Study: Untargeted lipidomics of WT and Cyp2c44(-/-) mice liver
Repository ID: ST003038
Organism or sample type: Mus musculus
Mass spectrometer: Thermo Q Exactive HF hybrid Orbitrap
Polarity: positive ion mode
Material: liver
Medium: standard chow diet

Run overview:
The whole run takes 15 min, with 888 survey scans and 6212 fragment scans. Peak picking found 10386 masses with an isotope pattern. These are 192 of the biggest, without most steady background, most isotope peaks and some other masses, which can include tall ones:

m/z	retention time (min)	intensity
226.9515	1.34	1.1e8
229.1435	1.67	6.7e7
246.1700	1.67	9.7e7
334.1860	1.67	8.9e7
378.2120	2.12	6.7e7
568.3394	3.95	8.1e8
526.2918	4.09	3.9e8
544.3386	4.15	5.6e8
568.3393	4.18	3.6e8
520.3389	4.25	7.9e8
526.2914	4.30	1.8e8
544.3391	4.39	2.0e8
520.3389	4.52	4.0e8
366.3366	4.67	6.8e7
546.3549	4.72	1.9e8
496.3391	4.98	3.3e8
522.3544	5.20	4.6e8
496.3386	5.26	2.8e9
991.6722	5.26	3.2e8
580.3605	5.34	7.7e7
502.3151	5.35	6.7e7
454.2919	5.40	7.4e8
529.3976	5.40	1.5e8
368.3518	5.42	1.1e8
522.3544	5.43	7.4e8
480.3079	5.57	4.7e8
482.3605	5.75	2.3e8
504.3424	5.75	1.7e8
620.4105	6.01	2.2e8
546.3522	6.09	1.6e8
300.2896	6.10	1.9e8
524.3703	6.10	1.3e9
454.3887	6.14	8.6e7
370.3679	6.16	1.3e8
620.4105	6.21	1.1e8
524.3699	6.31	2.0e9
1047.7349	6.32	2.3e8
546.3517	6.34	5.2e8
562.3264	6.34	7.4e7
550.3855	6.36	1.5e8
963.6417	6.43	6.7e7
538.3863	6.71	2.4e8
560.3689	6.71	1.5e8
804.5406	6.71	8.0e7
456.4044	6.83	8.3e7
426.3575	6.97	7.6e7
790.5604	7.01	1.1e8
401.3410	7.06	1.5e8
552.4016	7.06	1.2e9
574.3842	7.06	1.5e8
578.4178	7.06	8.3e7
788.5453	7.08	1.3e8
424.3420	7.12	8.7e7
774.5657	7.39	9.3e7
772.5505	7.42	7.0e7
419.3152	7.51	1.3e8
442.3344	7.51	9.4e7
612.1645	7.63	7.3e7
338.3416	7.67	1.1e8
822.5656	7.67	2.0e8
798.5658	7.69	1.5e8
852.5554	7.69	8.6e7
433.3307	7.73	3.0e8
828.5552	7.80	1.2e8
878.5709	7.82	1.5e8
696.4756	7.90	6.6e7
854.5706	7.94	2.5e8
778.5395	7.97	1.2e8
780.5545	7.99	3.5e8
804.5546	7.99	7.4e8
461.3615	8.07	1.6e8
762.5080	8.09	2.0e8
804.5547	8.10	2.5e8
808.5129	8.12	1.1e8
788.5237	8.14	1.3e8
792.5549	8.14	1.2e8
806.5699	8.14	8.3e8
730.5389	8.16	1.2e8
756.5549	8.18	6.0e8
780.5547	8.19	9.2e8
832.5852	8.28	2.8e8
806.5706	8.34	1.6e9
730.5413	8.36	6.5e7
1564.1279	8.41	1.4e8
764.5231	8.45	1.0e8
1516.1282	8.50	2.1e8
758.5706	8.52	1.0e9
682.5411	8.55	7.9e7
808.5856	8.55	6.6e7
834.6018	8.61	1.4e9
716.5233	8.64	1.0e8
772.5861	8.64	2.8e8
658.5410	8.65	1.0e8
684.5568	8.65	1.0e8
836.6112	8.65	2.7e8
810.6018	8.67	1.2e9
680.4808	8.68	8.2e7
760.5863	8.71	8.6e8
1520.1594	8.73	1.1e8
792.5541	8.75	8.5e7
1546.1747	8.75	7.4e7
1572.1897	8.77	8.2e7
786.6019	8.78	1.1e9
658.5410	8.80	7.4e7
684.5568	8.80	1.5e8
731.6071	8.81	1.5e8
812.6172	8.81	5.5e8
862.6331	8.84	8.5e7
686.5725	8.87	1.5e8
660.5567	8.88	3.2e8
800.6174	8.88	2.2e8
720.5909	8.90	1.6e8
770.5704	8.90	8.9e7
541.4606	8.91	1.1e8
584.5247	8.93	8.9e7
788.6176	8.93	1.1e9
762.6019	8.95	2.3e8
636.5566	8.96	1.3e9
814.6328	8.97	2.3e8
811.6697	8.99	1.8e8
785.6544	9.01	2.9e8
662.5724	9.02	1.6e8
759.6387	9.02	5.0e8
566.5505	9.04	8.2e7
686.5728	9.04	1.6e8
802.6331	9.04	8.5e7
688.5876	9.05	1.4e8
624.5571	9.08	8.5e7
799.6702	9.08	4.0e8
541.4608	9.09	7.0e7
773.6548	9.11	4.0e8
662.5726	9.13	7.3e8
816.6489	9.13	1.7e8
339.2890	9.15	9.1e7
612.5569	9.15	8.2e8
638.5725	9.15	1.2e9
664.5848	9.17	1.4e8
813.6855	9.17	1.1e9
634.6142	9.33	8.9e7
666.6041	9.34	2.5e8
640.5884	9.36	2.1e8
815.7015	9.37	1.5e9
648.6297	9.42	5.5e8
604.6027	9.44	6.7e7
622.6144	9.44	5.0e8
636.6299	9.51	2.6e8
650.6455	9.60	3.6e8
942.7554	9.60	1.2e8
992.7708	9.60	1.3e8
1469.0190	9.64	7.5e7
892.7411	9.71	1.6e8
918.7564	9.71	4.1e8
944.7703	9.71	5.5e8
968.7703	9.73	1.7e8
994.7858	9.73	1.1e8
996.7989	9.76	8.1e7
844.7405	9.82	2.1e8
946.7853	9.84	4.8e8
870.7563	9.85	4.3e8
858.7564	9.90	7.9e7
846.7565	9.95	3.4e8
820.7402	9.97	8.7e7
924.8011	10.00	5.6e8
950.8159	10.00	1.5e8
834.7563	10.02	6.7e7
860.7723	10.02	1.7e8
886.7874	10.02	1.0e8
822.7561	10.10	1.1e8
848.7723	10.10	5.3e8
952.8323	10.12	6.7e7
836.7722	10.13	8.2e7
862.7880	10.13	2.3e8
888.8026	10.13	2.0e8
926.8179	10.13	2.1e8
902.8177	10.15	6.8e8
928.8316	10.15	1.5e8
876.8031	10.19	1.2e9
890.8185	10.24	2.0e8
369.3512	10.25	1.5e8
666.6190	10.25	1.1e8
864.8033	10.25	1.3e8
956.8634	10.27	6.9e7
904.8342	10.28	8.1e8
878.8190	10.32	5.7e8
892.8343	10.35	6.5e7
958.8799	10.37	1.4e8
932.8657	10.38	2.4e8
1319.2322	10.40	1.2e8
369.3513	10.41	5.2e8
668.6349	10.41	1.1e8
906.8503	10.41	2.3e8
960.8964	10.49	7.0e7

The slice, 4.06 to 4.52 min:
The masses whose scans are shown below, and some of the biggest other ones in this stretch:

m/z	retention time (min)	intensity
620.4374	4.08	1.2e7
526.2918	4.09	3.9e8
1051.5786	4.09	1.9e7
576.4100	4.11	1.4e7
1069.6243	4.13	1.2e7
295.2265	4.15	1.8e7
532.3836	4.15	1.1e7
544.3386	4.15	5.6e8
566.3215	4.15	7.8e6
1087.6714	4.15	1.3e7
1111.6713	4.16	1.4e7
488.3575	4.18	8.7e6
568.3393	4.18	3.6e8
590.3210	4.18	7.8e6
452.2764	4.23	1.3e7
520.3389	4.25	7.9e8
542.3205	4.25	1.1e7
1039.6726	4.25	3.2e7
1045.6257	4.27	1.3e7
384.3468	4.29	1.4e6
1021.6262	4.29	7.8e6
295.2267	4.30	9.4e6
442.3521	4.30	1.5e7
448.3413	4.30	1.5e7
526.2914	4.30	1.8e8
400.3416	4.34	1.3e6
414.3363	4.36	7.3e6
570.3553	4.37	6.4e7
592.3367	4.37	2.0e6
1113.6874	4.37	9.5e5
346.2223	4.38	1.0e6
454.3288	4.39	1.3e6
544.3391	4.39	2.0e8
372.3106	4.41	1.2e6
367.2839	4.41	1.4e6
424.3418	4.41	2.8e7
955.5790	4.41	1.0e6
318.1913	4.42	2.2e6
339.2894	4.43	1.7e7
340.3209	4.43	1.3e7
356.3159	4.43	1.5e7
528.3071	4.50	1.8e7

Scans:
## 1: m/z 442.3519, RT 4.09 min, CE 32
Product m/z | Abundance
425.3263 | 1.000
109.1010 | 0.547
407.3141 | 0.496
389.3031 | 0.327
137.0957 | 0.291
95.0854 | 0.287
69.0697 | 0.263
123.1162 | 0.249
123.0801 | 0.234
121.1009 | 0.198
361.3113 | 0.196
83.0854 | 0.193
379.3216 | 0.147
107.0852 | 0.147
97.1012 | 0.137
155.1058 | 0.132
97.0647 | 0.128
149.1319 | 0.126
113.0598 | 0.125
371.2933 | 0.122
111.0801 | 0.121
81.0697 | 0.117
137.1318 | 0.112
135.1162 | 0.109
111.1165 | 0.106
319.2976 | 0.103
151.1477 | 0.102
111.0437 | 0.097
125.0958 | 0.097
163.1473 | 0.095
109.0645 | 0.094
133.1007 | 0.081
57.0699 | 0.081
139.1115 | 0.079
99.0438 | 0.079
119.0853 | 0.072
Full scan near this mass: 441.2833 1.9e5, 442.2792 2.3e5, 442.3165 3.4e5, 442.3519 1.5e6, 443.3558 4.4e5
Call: Likely formula C25H44O5 ([M+NH4]+, ion C25H48NO5+).
Peak assignments: 57.0699 = C4H9+; 69.0697 = C5H9+; 81.0697 = C6H9+; 83.0854 = C6H11+; 95.0854 = C7H11+; 97.0647 = C6H9O+; 97.1012 = C7H13+; 99.0438 = C5H7O2+; 107.0852 = C8H11+; 109.0645 = C7H9O+; 109.1010 = C8H13+; 111.0437 = C6H7O2+; 111.0801 = C7H11O+; 111.1165 = C8H15+; 113.0598 = C6H9O2+; 119.0853 = C9H11+; 125.0958 = C8H13O+; 133.1007 = C10H13+; 135.1162 = C10H15+; 137.0957 = C9H13O+; 137.1318 = C10H17+; 139.1115 = C9H15O+; 149.1319 = C11H17+; 151.1477 = C11H19+; 155.1058 = C9H15O2+; 163.1473 = C12H19+; 319.2976 = C22H39O+ (C3H9NO4 lost); 361.3113 = C24H41O2+; 371.2933 = C25H39O2+; 379.3216 = C24H43O3+ (CH5NO2 lost); 389.3031 = C25H41O3+ (2 H2O + NH3 lost); 407.3141 = C25H43O4+ (H2O + NH3 lost); 425.3263 = C25H45O5+ (NH3 lost)

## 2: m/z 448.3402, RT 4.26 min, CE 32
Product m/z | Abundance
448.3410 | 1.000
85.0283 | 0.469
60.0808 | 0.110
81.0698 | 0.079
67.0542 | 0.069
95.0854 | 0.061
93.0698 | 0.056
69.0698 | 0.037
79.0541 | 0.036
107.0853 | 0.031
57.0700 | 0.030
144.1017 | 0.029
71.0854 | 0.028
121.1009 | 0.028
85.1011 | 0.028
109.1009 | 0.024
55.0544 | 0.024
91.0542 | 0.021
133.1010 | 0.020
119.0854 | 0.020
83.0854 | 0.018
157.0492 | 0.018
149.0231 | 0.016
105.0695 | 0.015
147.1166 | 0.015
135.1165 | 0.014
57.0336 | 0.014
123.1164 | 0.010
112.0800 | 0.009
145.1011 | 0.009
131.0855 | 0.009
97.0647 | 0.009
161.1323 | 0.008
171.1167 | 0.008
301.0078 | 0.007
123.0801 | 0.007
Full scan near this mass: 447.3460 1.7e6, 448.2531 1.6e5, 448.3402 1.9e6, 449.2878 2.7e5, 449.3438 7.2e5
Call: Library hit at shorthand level: CAR 20:4 | C27H45NO4 | [M+H]+.
Peak assignments: 55.0544 = C4H7+; 57.0336 = C3H5O+; 57.0700 = C4H9+; 60.0808 = C3H10N+; 67.0542 = C5H7+; 69.0698 = C5H9+; 79.0541 = C6H7+; 81.0698 = C6H9+; 83.0854 = C6H11+; 85.0283 = C4H5O2+; 91.0542 = C7H7+; 93.0698 = C7H9+; 95.0854 = C7H11+; 105.0695 = C8H9+; 107.0853 = C8H11+; 109.1009 = C8H13+; 119.0854 = C9H11+; 131.0855 = C10H11+; 133.1010 = C10H13+; 135.1165 = C10H15+; 144.1017 = C7H14NO2+; 145.1011 = C11H13+; 147.1166 = C11H15+; 157.0492 = C7H9O4+; 161.1323 = C12H17+; 171.1167 = C13H15+; 448.3410 = C27H46NO4+ precursor

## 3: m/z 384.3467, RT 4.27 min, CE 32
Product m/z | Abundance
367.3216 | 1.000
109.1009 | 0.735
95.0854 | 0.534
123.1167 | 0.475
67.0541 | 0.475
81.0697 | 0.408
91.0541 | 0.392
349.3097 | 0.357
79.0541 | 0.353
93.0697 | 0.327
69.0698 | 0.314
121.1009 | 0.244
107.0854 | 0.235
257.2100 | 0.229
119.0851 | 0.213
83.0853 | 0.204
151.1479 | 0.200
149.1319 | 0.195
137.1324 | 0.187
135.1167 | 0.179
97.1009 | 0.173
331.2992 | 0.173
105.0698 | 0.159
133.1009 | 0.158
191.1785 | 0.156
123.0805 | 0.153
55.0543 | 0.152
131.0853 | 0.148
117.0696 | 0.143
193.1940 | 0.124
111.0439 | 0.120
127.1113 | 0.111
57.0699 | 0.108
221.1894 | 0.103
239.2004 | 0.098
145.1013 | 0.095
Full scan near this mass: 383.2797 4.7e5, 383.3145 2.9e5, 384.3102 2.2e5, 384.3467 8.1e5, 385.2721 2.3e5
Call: Likely formula C23H42O3 ([M+NH4]+, ion C23H46NO3+).
Peak assignments: 55.0543 = C4H7+; 57.0699 = C4H9+; 67.0541 = C5H7+; 69.0698 = C5H9+; 79.0541 = C6H7+; 81.0697 = C6H9+; 83.0853 = C6H11+; 91.0541 = C7H7+; 93.0697 = C7H9+; 95.0854 = C7H11+; 97.1009 = C7H13+; 105.0698 = C8H9+; 107.0854 = C8H11+; 109.1009 = C8H13+; 111.0439 = C6H7O2+; 117.0696 = C9H9+; 119.0851 = C9H11+; 127.1113 = C8H15O+; 131.0853 = C10H11+; 133.1009 = C10H13+; 135.1167 = C10H15+; 137.1324 = C10H17+; 145.1013 = C11H13+; 149.1319 = C11H17+; 151.1479 = C11H19+; 191.1785 = C14H23+; 193.1940 = C14H25+ (C9H21NO3 lost); 239.2004 = C15H27O2+ (C8H19NO lost); 257.2100 = C15H29O3+ (C8H17N lost); 331.2992 = C23H39O+ (2 H2O + NH3 lost); 349.3097 = C23H41O2+ (H2O + NH3 lost); 367.3216 = C23H43O3+ (NH3 lost)

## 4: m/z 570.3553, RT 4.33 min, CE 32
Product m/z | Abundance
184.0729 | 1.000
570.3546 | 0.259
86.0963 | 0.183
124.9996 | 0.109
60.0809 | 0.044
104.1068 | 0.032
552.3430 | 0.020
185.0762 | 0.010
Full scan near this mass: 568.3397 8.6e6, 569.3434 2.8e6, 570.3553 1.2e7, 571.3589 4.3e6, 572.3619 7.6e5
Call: Level 3: LPC 22:5 | C30H52NO7P | [M+H]+. Double-bond position and branching are not determined.
Peak assignments: 60.0809 = C3H10N+; 86.0963 = C5H12N+; 124.9996 = C2H6O4P+; 184.0729 = C5H15NO4P+; 570.3546 = C30H53NO7P+ precursor

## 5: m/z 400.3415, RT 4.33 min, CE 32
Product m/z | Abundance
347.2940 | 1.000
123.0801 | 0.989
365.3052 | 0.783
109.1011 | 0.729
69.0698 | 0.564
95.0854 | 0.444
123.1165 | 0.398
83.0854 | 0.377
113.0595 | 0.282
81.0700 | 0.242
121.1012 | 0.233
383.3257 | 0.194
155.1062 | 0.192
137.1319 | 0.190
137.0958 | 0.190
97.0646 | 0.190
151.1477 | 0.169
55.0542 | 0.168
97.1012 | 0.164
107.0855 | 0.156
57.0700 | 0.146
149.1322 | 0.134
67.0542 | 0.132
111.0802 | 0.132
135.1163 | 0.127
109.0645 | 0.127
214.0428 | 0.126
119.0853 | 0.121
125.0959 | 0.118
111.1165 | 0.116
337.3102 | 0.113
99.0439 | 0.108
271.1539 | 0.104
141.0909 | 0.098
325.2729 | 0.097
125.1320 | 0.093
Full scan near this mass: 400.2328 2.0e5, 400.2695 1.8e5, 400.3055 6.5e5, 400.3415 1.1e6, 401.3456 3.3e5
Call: Likely formula C23H42O4 ([M+NH4]+, ion C23H46NO4+).
Peak assignments: 55.0542 = C4H7+; 57.0700 = C4H9+; 67.0542 = C5H7+; 69.0698 = C5H9+; 81.0700 = C6H9+; 83.0854 = C6H11+; 95.0854 = C7H11+; 97.0646 = C6H9O+; 97.1012 = C7H13+; 99.0439 = C5H7O2+; 107.0855 = C8H11+; 109.0645 = C7H9O+; 109.1011 = C8H13+; 111.0802 = C7H11O+; 111.1165 = C8H15+; 113.0595 = C6H9O2+; 119.0853 = C9H11+; 125.0959 = C8H13O+; 125.1320 = C9H17+; 135.1163 = C10H15+; 137.0958 = C9H13O+; 137.1319 = C10H17+; 141.0909 = C8H13O2+; 149.1322 = C11H17+; 151.1477 = C11H19+; 155.1062 = C9H15O2+; 325.2729 = C20H37O3+ (C3H9NO lost); 337.3102 = C22H41O2+ (CH5NO2 lost); 347.2940 = C23H39O2+ (2 H2O + NH3 lost); 365.3052 = C23H41O3+ (H2O + NH3 lost)

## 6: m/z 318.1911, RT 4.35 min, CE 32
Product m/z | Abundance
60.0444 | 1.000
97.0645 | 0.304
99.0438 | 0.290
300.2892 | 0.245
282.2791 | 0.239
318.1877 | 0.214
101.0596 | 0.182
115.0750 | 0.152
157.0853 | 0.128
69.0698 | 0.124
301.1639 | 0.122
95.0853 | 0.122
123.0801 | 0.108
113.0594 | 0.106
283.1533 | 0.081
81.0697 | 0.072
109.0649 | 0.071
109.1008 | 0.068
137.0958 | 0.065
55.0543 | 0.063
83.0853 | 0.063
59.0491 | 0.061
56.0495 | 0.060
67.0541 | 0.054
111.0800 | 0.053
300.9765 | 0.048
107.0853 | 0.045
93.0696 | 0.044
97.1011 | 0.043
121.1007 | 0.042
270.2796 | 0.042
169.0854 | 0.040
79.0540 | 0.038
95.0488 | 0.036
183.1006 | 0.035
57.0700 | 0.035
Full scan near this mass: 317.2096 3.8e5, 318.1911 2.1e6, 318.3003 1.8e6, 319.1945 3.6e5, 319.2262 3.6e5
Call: Composition C15H28NO6+; not identified further. This scan alone may not settle the call. The spectrum may be mixed.
Peak assignments: 55.0543 = C4H7+; 59.0491 = C3H7O+; 67.0541 = C5H7+; 69.0698 = C5H9+; 81.0697 = C6H9+; 83.0853 = C6H11+; 93.0696 = C7H9+; 95.0853 = C7H11+; 97.0645 = C6H9O+; 97.1011 = C7H13+; 99.0438 = C5H7O2+; 101.0596 = C5H9O2+; 107.0853 = C8H11+; 109.0649 = C7H9O+; 109.1008 = C8H13+; 111.0800 = C7H11O+; 113.0594 = C6H9O2+; 115.0750 = C6H11O2+; 137.0958 = C9H13O+ (C6H15NO5 lost); 157.0853 = C8H13O3+ (C7H15NO3 lost); 169.0854 = C9H13O3+ (C6H15NO3 lost); 283.1533 = C15H23O5+ (H2O + NH3 lost); 301.1639 = C15H25O6+ (NH3 lost); 318.1877 = C15H28NO6+ precursor

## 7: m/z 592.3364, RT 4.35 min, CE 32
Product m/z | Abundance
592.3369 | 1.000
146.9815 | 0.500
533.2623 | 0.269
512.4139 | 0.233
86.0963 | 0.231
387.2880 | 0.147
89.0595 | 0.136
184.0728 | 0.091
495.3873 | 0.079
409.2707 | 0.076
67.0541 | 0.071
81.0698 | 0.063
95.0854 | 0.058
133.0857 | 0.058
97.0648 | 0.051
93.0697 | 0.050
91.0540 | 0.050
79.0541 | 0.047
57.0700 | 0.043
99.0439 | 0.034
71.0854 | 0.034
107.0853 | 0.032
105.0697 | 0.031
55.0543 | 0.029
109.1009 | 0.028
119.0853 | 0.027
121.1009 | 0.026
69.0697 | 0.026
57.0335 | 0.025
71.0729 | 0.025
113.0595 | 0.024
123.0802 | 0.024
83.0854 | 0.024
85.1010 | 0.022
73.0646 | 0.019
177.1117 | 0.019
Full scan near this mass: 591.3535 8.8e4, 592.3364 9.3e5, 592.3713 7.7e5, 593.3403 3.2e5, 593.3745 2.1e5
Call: Comes out with scan 4, and together they fit one molecule, C30H52NO7P, as [M+H]+ there and [M+Na]+ here. Likely the lipid LPC 22:5 (C30H52NO7P, [M+Na]+). This scan alone may not settle the call.
Peak assignments: 55.0543 = C4H7+; 57.0335 = C3H5O+; 57.0700 = C4H9+; 67.0541 = C5H7+; 69.0697 = C5H9+; 71.0854 = C5H11+; 79.0541 = C6H7+; 81.0698 = C6H9+; 83.0854 = C6H11+; 85.1010 = C6H13+; 86.0963 = C5H12N+; 91.0540 = C7H7+; 93.0697 = C7H9+; 95.0854 = C7H11+; 97.0648 = C6H9O+; 99.0439 = C5H7O2+; 105.0697 = C8H9+; 107.0853 = C8H11+; 109.1009 = C8H13+; 113.0595 = C6H9O2+; 119.0853 = C9H11+; 146.9815 = C2H5NaO4P+; 533.2623 = C27H43NaO7P+ (C3H9N lost); 592.3369 = C30H52NNaO7P+ precursor

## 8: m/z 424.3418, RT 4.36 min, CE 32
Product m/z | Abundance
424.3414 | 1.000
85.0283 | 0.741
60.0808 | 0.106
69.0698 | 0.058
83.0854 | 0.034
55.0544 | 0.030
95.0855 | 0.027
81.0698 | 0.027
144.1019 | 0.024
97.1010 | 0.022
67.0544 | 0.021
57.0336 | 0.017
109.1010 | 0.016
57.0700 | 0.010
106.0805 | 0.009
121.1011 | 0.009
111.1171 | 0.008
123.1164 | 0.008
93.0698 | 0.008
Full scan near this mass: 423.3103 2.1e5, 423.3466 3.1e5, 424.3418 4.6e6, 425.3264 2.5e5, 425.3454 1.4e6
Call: Composition C25H46NO4+; not identified further.
Peak assignments: 55.0544 = C4H7+; 60.0808 = C3H10N+; 69.0698 = C5H9+; 83.0854 = C6H11+; 85.0283 = C4H5O2+; 424.3414 = C25H46NO4+ precursor

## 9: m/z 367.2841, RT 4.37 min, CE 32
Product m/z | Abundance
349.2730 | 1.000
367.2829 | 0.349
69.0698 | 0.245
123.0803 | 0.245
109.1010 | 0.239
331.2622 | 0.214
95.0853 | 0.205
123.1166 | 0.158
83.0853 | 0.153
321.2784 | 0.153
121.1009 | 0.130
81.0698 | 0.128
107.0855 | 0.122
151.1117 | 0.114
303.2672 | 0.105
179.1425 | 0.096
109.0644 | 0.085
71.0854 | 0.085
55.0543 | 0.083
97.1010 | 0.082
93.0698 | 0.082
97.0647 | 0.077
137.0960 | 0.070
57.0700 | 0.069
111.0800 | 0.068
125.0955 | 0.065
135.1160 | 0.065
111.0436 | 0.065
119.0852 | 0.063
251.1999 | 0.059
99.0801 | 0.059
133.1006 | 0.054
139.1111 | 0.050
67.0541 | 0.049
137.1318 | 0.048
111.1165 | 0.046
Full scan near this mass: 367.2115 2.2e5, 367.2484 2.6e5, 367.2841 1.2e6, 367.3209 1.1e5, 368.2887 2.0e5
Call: Level 3: related to the [M+H-H2O]+ ion of 8-hydroxy-8-(3-octyloxiran-2-yl)octanoic acid, CCCCCCCCC1OC1C(O)CCCCCCC(=O)O, with +C4H6O (+70.0419 Da). Ion formula C22H39O4+. The formula is firmer than the structure.
Peak assignments: 55.0543 = C4H7+; 57.0700 = C4H9+; 67.0541 = C5H7+; 69.0698 = C5H9+; 71.0854 = C5H11+; 81.0698 = C6H9+; 83.0853 = C6H11+; 93.0698 = C7H9+; 95.0853 = C7H11+; 97.0647 = C6H9O+; 97.1010 = C7H13+; 107.0855 = C8H11+; 109.0644 = C7H9O+; 109.1010 = C8H13+; 111.0800 = C7H11O+; 119.0852 = C9H11+; 125.0955 = C8H13O+; 135.1160 = C10H15+; 137.0960 = C9H13O+; 137.1318 = C10H17+; 139.1111 = C9H15O+; 151.1117 = C10H15O+; 179.1425 = C12H19O+ (C10H20O3 lost); 303.2672 = C21H35O+ (CH2O2 + H2O lost); 321.2784 = C21H37O2+ (CH2O2 lost); 331.2622 = C22H35O2+ (2 H2O lost); 349.2730 = C22H37O3+ (H2O lost); 367.2829 = C22H39O4+ precursor

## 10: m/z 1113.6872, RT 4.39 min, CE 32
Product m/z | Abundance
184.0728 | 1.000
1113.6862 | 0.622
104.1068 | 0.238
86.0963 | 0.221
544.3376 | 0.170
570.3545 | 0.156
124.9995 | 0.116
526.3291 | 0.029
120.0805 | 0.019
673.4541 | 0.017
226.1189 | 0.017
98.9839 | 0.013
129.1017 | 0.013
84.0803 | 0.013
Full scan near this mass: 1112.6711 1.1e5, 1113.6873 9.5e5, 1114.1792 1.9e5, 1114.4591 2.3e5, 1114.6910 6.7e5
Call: By mass alone: 104.1068 C5H14NO+, 86.0963 C5H12N+. Often a marker: 104.1068 (choline); isomers are possible.

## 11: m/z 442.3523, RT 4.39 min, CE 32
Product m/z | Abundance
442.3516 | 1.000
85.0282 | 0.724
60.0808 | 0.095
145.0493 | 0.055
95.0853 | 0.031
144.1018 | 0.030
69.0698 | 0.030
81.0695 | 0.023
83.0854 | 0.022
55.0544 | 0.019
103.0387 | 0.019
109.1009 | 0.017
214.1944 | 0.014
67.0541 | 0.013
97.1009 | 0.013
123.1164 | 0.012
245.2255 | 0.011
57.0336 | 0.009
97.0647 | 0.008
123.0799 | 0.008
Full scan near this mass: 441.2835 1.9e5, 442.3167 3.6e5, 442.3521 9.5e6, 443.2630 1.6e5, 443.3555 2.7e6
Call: CAR 18:1;O, C25H47NO5, [M+H]+; acylcarnitine by its class-specific fragments.
Peak assignments: 60.0808 = C3H10N+; 69.0698 = C5H9+; 85.0282 = C4H5O2+; 95.0853 = C7H11+; 144.1018 = C7H14NO2+; 145.0493 = C6H9O4+; 442.3516 = C25H48NO5+ precursor

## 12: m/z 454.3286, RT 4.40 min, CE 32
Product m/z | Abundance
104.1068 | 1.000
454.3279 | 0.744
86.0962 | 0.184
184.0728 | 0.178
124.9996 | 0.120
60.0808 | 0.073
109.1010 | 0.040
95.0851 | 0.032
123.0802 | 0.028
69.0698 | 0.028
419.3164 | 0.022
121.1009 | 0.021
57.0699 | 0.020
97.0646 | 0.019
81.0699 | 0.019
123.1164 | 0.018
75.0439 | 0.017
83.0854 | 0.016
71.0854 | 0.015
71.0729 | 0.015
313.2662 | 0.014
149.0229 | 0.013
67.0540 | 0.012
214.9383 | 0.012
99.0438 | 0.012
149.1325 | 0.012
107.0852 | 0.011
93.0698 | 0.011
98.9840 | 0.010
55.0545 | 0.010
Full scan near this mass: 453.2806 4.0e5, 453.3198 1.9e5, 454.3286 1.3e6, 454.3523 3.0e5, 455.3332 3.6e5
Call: Likely the lipid LPC O-14:0 (C22H48NO6P, [M+H]+).
Peak assignments: 60.0808 = C3H10N+; 86.0962 = C5H12N+; 104.1068 = C5H14NO+; 124.9996 = C2H6O4P+; 184.0728 = C5H15NO4P+; 454.3279 = C22H49NO6P+ precursor

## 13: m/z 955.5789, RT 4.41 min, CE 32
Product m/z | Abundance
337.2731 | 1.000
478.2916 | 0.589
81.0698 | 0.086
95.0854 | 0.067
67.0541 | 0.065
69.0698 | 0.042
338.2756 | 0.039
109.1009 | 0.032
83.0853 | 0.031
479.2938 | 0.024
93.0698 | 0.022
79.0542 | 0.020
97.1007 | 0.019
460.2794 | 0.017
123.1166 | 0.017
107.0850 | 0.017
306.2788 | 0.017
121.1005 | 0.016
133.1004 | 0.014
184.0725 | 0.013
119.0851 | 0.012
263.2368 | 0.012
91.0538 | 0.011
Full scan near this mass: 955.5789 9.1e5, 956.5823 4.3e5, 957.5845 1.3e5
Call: Best ion formula, uncertain: C46H89N2O14P2+.
Peak assignments: 67.0541 = C5H7+; 69.0698 = C5H9+; 81.0698 = C6H9+; 95.0854 = C7H11+; 337.2731 = C21H37O3+

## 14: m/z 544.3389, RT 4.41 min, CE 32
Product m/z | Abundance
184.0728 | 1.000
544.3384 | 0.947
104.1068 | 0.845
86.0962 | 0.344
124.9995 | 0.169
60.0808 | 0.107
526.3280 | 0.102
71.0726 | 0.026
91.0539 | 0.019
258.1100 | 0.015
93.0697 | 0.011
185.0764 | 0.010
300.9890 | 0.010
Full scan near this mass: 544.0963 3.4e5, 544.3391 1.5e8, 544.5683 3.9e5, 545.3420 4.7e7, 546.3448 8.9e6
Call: LPC 20:4, C28H50NO7P, [M+H]+; lysophosphatidylcholine by its class-specific fragments.
Peak assignments: 60.0808 = C3H10N+; 86.0962 = C5H12N+; 104.1068 = C5H14NO+; 124.9995 = C2H6O4P+; 184.0728 = C5H15NO4P+; 526.3280 = C28H49NO6P+ (H2O lost); 544.3384 = C28H51NO7P+ precursor

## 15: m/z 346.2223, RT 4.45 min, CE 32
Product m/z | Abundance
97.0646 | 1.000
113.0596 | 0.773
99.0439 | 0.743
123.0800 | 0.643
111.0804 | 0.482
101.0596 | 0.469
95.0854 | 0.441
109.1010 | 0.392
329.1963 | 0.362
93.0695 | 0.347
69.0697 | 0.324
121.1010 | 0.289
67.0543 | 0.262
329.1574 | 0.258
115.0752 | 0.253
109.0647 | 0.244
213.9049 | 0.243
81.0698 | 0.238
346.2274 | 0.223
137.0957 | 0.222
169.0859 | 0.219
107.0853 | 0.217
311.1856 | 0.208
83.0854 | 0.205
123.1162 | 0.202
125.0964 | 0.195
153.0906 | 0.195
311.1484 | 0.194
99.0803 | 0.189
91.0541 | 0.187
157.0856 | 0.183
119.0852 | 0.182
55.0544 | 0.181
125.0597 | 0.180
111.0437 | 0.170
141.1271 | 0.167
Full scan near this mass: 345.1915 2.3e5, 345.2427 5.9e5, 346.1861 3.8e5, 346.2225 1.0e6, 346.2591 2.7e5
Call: Composition C17H32NO6+; not identified further.
Peak assignments: 55.0544 = C4H7+; 67.0543 = C5H7+; 69.0697 = C5H9+; 81.0698 = C6H9+; 83.0854 = C6H11+; 91.0541 = C7H7+; 93.0695 = C7H9+; 95.0854 = C7H11+; 97.0646 = C6H9O+; 99.0439 = C5H7O2+; 99.0803 = C6H11O+; 101.0596 = C5H9O2+; 107.0853 = C8H11+; 109.0647 = C7H9O+; 109.1010 = C8H13+; 111.0437 = C6H7O2+; 111.0804 = C7H11O+; 113.0596 = C6H9O2+; 115.0752 = C6H11O2+; 119.0852 = C9H11+; 125.0597 = C7H9O2+; 125.0964 = C8H13O+; 137.0957 = C9H13O+; 141.1271 = C9H17O+; 153.0906 = C9H13O2+ (C8H19NO4 lost); 157.0856 = C8H13O3+ (C9H19NO3 lost); 169.0859 = C9H13O3+ (C8H19NO3 lost); 311.1856 = C17H27O5+ (H2O + NH3 lost); 329.1963 = C17H29O6+ (NH3 lost)

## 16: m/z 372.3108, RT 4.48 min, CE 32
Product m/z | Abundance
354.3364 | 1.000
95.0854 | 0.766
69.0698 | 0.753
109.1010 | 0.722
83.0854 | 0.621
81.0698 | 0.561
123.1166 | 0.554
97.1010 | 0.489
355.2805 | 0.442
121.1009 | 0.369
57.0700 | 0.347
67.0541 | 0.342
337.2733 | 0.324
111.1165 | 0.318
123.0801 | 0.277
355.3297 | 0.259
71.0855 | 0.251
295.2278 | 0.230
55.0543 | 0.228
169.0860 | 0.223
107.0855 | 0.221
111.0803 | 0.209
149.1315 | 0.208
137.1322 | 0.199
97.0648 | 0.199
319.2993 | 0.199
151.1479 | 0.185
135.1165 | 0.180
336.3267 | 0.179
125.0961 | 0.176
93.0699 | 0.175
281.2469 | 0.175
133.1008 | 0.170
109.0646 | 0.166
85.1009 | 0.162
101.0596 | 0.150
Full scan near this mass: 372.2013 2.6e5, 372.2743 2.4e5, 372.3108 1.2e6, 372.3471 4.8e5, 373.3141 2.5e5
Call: Likely formula C21H38O4 ([M+NH4]+, ion C21H42NO4+). The spectrum may be mixed.
Peak assignments: 55.0543 = C4H7+; 57.0700 = C4H9+; 67.0541 = C5H7+; 69.0698 = C5H9+; 71.0855 = C5H11+; 81.0698 = C6H9+; 83.0854 = C6H11+; 85.1009 = C6H13+; 93.0699 = C7H9+; 95.0854 = C7H11+; 97.0648 = C6H9O+; 97.1010 = C7H13+; 101.0596 = C5H9O2+; 107.0855 = C8H11+; 109.0646 = C7H9O+; 109.1010 = C8H13+; 111.0803 = C7H11O+; 111.1165 = C8H15+; 125.0961 = C8H13O+; 133.1008 = C10H13+; 135.1165 = C10H15+; 137.1322 = C10H17+; 149.1315 = C11H17+; 151.1479 = C11H19+; 169.0860 = C9H13O3+; 281.2469 = C18H33O2+ (C3H9NO2 lost); 295.2278 = C18H31O3+; 337.2733 = C21H37O3+ (H2O + NH3 lost)

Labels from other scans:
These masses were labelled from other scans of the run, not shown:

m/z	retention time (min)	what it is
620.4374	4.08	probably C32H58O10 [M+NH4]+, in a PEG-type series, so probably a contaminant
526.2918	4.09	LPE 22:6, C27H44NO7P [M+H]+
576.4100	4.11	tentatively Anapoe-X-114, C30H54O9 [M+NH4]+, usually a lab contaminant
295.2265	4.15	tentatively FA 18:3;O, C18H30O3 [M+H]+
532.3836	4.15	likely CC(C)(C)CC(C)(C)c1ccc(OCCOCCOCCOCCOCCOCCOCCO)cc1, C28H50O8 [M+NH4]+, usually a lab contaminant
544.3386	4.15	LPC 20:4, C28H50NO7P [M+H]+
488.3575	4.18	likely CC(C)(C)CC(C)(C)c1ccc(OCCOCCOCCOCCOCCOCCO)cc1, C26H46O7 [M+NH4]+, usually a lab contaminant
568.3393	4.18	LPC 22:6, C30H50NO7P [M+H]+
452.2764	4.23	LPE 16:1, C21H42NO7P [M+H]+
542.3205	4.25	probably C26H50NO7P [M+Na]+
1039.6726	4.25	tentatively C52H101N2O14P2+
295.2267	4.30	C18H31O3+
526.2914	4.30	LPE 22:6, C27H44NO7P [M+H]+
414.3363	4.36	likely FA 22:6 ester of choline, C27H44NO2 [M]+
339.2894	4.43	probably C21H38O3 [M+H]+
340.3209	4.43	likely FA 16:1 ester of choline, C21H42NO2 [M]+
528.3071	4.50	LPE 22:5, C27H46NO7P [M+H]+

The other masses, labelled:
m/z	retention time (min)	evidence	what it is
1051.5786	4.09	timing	probably [2M+H]+ of the molecule that gives 526.2918 (LPE 22:6)
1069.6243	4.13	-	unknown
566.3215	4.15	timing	probably [M+Na]+ of the molecule that gives 544.3386 (LPC 20:4)
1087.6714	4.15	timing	probably [2M+H]+ of the molecule that gives 544.3386 (LPC 20:4)
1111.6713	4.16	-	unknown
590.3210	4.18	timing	probably [M+Na]+ of the molecule that gives 568.3393 (LPC 22:6)
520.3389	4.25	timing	probably [M+H]+ of the molecule that gives 542.3205 (C26H50NO7P)
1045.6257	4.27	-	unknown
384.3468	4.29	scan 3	probably C23H42O3 [M+NH4]+
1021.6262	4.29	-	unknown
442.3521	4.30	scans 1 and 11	CAR 18:1;O, C25H47NO5 [M+H]+
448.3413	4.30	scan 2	putatively CAR 20:4, C27H45NO4 [M+H]+
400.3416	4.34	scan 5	probably C23H42O4 [M+NH4]+
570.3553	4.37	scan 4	LPC 22:5, C30H52NO7P [M+H]+
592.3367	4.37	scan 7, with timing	probably [M+Na]+ of the molecule that gives 570.3553 (LPC 22:5)
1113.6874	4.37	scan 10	unknown
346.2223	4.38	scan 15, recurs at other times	C17H32NO6+ (perhaps background, or a peak's tail)
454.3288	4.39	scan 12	likely LPC O-14:0, C22H48NO6P [M+H]+
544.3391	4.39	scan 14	LPC 20:4, C28H50NO7P [M+H]+
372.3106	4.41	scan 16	probably C21H38O4 [M+NH4]+ (the spectrum may be mixed)
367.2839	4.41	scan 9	C22H39O4+
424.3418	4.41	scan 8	C25H46NO4+
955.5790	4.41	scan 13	tentatively C46H89N2O14P2+
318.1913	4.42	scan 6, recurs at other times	probably C15H28NO6+ (the spectrum may be mixed) (perhaps background, or a peak's tail)
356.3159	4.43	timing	probably [M+NH4]+ of the molecule that gives 339.2894 (C21H38O3)

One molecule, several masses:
- At 4.09 min, 2 masses probably come from one molecule, LPE 22:6 (C27H44NO7P): 526.2918 [M+H]+ and 1051.5786 [2M+H]+.
- At 4.15 min, 3 masses probably come from one molecule, LPC 20:4 (C28H50NO7P): 544.3386 [M+H]+, 566.3215 [M+Na]+ and 1087.6714 [2M+H]+.
- At 4.18 min, 2 masses probably come from one molecule, LPC 22:6 (C30H50NO7P): 568.3393 [M+H]+ and 590.3210 [M+Na]+.
- At 4.25 min, 2 masses probably come from one molecule, C26H50NO7P: 542.3205 [M+Na]+ and 520.3389 [M+H]+.
- At 4.37 min, 2 masses probably come from one molecule, LPC 22:5 (C30H52NO7P): 570.3553 [M+H]+ and 592.3367 [M+Na]+.
- At 4.43 min, 2 masses probably come from one molecule, C21H38O3: 339.2894 [M+H]+ and 356.3159 [M+NH4]+.